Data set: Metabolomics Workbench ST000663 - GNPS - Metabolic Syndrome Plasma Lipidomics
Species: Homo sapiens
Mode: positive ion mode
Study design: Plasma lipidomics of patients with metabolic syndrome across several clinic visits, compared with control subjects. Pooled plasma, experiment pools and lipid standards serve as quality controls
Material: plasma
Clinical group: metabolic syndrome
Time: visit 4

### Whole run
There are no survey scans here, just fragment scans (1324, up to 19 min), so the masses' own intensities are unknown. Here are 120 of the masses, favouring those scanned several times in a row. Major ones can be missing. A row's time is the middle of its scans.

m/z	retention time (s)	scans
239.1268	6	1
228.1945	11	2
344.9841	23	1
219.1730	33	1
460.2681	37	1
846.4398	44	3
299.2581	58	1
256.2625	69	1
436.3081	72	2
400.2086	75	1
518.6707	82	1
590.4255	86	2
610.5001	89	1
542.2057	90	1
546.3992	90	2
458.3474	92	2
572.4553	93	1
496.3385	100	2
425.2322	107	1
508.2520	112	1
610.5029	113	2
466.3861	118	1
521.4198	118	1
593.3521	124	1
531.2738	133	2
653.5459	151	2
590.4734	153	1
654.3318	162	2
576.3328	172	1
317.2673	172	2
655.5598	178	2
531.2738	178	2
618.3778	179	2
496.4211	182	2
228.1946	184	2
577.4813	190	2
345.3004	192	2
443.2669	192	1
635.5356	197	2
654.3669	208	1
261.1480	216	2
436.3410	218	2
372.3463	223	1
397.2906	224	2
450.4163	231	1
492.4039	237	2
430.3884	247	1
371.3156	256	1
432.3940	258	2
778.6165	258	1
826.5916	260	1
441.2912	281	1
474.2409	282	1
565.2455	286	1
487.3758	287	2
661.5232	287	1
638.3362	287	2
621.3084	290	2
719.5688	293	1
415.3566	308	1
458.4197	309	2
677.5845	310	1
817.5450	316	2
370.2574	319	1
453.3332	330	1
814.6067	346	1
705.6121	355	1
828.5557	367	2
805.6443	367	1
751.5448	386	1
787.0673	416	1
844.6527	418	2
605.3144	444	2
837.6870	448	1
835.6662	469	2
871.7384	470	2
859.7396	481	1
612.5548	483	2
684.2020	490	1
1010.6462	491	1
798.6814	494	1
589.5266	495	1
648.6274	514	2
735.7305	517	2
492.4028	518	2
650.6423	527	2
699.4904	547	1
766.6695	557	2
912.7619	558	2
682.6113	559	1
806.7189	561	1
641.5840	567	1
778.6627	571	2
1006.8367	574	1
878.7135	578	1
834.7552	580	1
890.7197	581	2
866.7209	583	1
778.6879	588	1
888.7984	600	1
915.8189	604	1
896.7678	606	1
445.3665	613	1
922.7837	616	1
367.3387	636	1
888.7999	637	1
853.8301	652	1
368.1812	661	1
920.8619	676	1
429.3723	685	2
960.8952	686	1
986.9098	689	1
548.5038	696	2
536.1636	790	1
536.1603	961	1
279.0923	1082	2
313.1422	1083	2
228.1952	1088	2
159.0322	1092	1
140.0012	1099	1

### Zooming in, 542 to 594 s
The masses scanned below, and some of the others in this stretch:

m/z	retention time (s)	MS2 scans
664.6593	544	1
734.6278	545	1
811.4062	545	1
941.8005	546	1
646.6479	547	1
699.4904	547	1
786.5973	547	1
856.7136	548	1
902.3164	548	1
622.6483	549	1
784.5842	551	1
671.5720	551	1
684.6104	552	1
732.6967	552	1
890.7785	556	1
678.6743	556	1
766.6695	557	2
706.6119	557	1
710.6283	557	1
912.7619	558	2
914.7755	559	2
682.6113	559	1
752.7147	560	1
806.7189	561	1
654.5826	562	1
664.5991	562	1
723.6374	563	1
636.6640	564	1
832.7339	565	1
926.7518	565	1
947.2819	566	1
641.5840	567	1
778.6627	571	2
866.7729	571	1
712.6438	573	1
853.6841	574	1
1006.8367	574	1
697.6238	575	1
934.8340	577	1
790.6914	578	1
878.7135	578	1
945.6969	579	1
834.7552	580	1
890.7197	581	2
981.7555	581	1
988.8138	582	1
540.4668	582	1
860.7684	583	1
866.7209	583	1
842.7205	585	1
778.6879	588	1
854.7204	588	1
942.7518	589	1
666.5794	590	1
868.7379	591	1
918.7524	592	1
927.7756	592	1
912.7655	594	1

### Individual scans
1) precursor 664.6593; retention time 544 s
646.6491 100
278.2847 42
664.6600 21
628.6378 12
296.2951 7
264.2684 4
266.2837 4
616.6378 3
Ion C43H86NO3+, likely [M+H]+ of C43H85NO3; structure open.
Assigned peaks: 264.2684 C18H34N+ | 278.2847 C19H36N+ | 296.2951 C19H38NO+ | 628.6378 C43H82NO+ | 646.6491 C43H84NO2+ | 664.6600 C43H86NO3+ (precursor)

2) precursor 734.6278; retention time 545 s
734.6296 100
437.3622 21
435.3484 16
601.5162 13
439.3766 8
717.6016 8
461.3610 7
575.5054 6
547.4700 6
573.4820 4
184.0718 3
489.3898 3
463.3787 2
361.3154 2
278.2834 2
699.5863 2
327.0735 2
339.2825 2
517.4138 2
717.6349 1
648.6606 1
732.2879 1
[M+NH4]+ of TG 42:3, C45H80O6 (rule-based lipid annotation).
Assigned peaks: 278.2834 C19H36N+ | 435.3484 C27H47O4+ | 437.3622 C27H49O4+ | 439.3766 C27H51O4+ | 461.3610 C29H49O4+ | 463.3787 C29H51O4+ | 547.4700 C35H63O4+ | 575.5054 C37H67O4+ | 601.5162 C39H69O4+ | 717.6016 C45H81O6+ | 734.6296 C45H84NO6+ (precursor)

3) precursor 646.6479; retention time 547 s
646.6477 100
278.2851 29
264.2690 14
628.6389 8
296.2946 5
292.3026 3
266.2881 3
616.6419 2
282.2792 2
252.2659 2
Comes out with scan 1, and the two masses fit one molecule, C43H85NO3, as [M+H]+ there and [M+H-H2O]+ here. The ion is then C43H84NO2+.
Assigned peaks: 264.2690 C18H34N+ | 278.2851 C19H36N+ | 282.2792 C18H36NO+ | 296.2946 C19H38NO+ | 616.6419 C42H82NO+ | 628.6389 C43H82NO+ | 646.6477 C43H84NO2+ (precursor)

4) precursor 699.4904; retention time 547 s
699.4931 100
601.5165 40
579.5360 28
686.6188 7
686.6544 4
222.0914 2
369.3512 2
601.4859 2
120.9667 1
Ion C37H73NaO8P+, likely [M+Na]+ of C37H73O8P; structure open.
Assigned peaks: 579.5360 C35H72NaO4+ | 601.5165 C37H70NaO4+ | 699.4931 C37H73NaO8P+ (precursor)

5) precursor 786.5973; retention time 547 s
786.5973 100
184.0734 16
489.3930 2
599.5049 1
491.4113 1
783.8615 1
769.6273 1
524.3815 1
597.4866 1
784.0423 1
Level 3: PC 36:2 | C44H84NO8P | [M+H]+.
Assigned peaks: 184.0734 C5H15NO4P+ | 489.3930 C31H53O4+ | 491.4113 C31H55O4+ | 786.5973 C44H85NO8P+ (precursor)

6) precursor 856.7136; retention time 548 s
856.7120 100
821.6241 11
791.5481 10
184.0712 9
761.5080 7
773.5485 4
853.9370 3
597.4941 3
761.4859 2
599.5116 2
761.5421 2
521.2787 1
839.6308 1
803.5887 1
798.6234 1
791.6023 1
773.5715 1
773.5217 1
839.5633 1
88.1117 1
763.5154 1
Ion formula probably C50H99NO7P+. A better scan would help confirm this.

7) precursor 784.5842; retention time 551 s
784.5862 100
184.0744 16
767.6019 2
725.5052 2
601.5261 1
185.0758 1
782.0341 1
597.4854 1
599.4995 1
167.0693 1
Ion C44H83NO8P+, likely [M+H]+ of C44H82NO8P; structure open. Class: Glycerophospholipids.
Assigned peaks: 167.0693 C9H11O3+ | 184.0744 C5H15NO4P+ | 597.4854 C32H70O7P+ | 784.5862 C44H83NO8P+ (precursor)

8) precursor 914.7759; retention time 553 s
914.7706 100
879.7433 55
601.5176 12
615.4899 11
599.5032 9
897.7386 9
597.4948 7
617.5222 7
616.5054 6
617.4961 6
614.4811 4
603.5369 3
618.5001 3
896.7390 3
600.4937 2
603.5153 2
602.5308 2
Tentative: TG 54:5;O (C57H100O7, [M+NH4]+).
Assigned peaks: 615.4899 C38H65NO5+• | 879.7433 C57H99O6+ | 914.7706 C57H104NO7+ (precursor)

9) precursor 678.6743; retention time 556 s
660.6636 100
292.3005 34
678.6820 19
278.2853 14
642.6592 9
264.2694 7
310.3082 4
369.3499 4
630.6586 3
Ion C44H88NO3+, likely [M+H]+ of C44H87NO3; structure open.
Assigned peaks: 264.2694 C18H34N+ | 278.2853 C19H36N+ | 292.3005 C20H38N+ | 642.6592 C44H84NO+ | 660.6636 C44H86NO2+ | 678.6820 C44H88NO3+ (precursor)

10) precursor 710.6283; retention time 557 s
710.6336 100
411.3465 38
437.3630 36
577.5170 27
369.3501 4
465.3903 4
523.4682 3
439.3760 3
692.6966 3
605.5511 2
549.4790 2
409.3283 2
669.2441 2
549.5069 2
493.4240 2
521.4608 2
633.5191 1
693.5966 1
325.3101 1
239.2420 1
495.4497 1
triacylglycerol; TG 40:1; C43H80O6; [M+NH4]+. Only the total of carbons and double bonds is known.
Assigned peaks: 369.3501 C27H45+ | 411.3465 C25H47O4+ | 437.3630 C27H49O4+ | 439.3760 C27H51O4+ | 577.5170 C37H69O4+ | 605.5511 C39H73O4+ | 710.6336 C43H84NO6+ (precursor)

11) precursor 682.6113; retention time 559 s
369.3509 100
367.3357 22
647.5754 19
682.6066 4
Ion formula C45H80NO3+; adduct and structure open.
Assigned peaks: 367.3357 C27H43+ | 369.3509 C27H45+ | 647.5754 C45H75O2+ | 682.6066 C45H80NO3+ (precursor)

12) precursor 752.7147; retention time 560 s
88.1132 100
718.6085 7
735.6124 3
Tentative formulas, best first: C47H94NO5+, score 0.47. By mass alone: 88.1132 C5H14N+.

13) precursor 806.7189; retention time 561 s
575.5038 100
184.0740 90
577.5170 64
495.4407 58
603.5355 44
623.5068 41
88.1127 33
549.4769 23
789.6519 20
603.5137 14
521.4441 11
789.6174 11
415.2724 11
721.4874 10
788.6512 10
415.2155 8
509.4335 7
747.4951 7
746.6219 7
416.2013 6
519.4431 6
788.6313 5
Level 4: C50H96NO6+.
Assigned peaks: 88.1127 C5H14N+ | 495.4407 C31H59O4+ | 519.4431 C33H59O4+ | 521.4441 C32H59NO4+• | 549.4769 C34H63NO4+• | 575.5038 C37H67O4+ | 577.5170 C37H69O4+ | 603.5355 C39H71O4+

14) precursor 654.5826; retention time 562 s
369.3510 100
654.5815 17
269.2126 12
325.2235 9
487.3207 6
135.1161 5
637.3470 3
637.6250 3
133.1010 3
Ion C43H76NO3+, likely [M+NH4]+ of C43H72O3; structure open. Class: Steroids and steroid derivatives. A better scan would help confirm this.
Assigned peaks: 135.1161 C10H15+ | 269.2126 C16H29O3+ | 369.3510 C27H45+ | 654.5815 C43H76NO3+ (precursor)

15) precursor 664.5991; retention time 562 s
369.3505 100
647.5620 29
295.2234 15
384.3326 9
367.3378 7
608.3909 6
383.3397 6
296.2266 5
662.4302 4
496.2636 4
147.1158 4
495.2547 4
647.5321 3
Ion formula C45H78NO2+; adduct and structure open.
Assigned peaks: 367.3378 C27H43+ | 369.3505 C27H45+

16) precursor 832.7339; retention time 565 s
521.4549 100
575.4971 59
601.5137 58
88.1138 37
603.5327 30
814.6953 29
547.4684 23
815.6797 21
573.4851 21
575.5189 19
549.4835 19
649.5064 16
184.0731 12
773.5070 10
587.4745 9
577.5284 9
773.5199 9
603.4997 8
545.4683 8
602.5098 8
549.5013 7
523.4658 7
Ion formula probably C52H98NO6+. The call may need more than this one scan.

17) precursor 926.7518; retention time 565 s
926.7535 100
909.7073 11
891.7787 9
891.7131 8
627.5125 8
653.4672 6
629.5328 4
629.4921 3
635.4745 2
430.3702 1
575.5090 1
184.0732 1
Ion formula probably C54H105NO8P+. A better scan would help confirm this.

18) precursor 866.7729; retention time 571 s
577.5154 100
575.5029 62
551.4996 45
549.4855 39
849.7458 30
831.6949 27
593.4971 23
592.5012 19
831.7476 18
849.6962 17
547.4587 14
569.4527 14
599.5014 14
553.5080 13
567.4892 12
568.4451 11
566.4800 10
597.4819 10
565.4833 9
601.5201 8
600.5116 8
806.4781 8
Ion formula C53H104NO7+; adduct and structure open. A better scan would help confirm this.

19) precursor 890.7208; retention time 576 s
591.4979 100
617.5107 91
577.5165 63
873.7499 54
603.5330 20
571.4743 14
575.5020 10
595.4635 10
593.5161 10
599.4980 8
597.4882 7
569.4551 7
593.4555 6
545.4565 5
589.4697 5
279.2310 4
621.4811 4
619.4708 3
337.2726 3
Ion formula probably C57H96NO6+.
Assigned peaks: 279.2310 C18H31O2+ | 545.4565 C35H61O4+ | 569.4551 C37H61O4+ | 571.4743 C37H63O4+ | 575.5020 C37H67O4+ | 577.5165 C37H69O4+ | 591.4979 C37H67O5+ | 593.4555 C39H61O4+ | 593.5161 C37H69O5+ | 597.4882 C39H65O4+ | 603.5330 C39H71O4+ | 617.5107 C39H69O5+

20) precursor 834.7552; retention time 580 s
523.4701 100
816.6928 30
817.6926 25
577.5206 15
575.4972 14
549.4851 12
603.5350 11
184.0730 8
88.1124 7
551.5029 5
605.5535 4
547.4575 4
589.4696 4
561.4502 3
Ion formula probably C52H100NO6+.
Assigned peaks: 523.4701 C33H63O4+ | 549.4851 C35H65O4+ | 551.5029 C35H67O4+ | 577.5206 C37H69O4+ | 603.5350 C39H71O4+ | 605.5535 C39H73O4+

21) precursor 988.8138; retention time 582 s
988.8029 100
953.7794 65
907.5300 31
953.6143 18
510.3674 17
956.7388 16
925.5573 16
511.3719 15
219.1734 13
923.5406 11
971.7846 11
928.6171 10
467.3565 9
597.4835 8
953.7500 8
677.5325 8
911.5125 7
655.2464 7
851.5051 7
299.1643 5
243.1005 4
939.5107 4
Mass differences fit NH3 to 971.7846, H2O + NH3 to 953.7794.

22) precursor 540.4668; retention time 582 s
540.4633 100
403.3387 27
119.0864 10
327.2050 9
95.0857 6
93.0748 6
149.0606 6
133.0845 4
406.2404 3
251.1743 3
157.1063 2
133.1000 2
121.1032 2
By mass alone: 119.0864 C9H11+, 95.0857 C7H11+.

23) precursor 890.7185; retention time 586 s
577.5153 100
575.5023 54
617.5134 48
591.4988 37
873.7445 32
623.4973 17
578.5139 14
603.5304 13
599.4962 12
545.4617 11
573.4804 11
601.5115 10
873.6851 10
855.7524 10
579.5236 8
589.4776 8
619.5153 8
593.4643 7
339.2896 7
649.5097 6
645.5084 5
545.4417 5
Ion formula C57H96NO6+; adduct and structure open.

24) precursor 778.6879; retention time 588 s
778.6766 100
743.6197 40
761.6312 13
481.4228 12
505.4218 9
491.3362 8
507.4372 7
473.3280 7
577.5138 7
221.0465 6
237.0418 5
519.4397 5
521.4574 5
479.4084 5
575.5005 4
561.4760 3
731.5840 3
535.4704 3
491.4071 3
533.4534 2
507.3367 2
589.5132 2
Ion formula C48H92NO6+; adduct and structure open.

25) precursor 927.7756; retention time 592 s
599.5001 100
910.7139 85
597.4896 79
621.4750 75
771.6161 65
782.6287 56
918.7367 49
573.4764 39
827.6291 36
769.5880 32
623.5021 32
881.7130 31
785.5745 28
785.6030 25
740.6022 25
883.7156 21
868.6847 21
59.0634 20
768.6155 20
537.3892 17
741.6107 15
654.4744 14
Ion formula probably C57H103N2O7+. Another ion of the same compound would help confirm this.
Assigned peaks: 537.3892 C30H53N2O6+ | 597.4896 C39H65O4+ | 621.4750 C37H65O7+ | 740.6022 C46H80N2O5+• | 741.6107 C46H81N2O5+ | 768.6155 C48H82NO6+ | 769.5880 C47H79NO7+• | 771.6161 C48H83O7+ | 782.6287 C49H84NO6+ | 785.6030 C47H81N2O7+ | 881.7130 C55H95NO7+• | 883.7156 C54H95N2O7+

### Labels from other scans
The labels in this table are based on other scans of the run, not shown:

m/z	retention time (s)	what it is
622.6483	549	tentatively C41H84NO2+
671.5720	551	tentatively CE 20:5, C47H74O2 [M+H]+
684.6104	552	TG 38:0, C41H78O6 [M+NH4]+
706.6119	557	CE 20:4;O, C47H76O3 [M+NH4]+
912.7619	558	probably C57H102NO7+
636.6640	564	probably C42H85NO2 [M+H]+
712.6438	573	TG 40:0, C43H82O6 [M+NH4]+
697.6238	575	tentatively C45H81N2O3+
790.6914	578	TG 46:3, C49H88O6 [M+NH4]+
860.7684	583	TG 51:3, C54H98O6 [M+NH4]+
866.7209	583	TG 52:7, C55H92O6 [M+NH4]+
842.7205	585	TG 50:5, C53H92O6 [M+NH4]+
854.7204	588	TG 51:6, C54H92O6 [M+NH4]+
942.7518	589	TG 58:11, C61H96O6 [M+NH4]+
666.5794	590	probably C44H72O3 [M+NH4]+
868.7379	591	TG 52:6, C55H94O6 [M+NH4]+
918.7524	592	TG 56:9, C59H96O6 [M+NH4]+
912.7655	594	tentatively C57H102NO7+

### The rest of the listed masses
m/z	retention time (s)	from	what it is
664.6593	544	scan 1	probably C43H85NO3 [M+H]+
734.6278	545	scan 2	TG 42:3, C45H80O6 [M+NH4]+
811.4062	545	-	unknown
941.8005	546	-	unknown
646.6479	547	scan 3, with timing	probably [M+H-H2O]+ of the molecule that gives 664.6593 (C43H85NO3)
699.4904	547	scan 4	probably C37H73O8P [M+Na]+
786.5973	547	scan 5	PC 36:2, C44H84NO8P [M+H]+
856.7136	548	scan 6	tentatively C50H99NO7P+
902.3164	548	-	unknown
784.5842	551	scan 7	probably C44H82NO8P [M+H]+
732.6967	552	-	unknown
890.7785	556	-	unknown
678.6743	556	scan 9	probably C44H87NO3 [M+H]+
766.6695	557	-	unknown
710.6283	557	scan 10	TG 40:1, C43H80O6 [M+NH4]+
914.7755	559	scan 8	tentatively TG 54:5;O or an isomer, C57H100O7 [M+NH4]+
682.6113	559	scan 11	C45H80NO3+
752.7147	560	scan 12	unknown
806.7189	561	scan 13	C50H96NO6+
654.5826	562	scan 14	probably C43H72O3 [M+NH4]+
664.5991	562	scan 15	C45H78NO2+
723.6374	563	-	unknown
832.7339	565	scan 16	tentatively C52H98NO6+
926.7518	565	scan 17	tentatively C54H105NO8P+
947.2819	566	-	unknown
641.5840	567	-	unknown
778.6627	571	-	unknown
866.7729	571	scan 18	probably C53H104NO7+
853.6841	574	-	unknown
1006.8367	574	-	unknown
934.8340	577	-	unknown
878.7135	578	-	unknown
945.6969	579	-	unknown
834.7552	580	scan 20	tentatively C52H100NO6+
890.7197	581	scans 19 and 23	tentatively C57H96NO6+
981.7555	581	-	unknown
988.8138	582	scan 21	unknown
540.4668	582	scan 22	unknown
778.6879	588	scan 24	probably C48H92NO6+
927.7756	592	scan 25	tentatively C57H103N2O7+

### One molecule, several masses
- At 544 s, 2 masses probably come from one molecule, C43H85NO3: 664.6593 [M+H]+ and 646.6479 [M+H-H2O]+.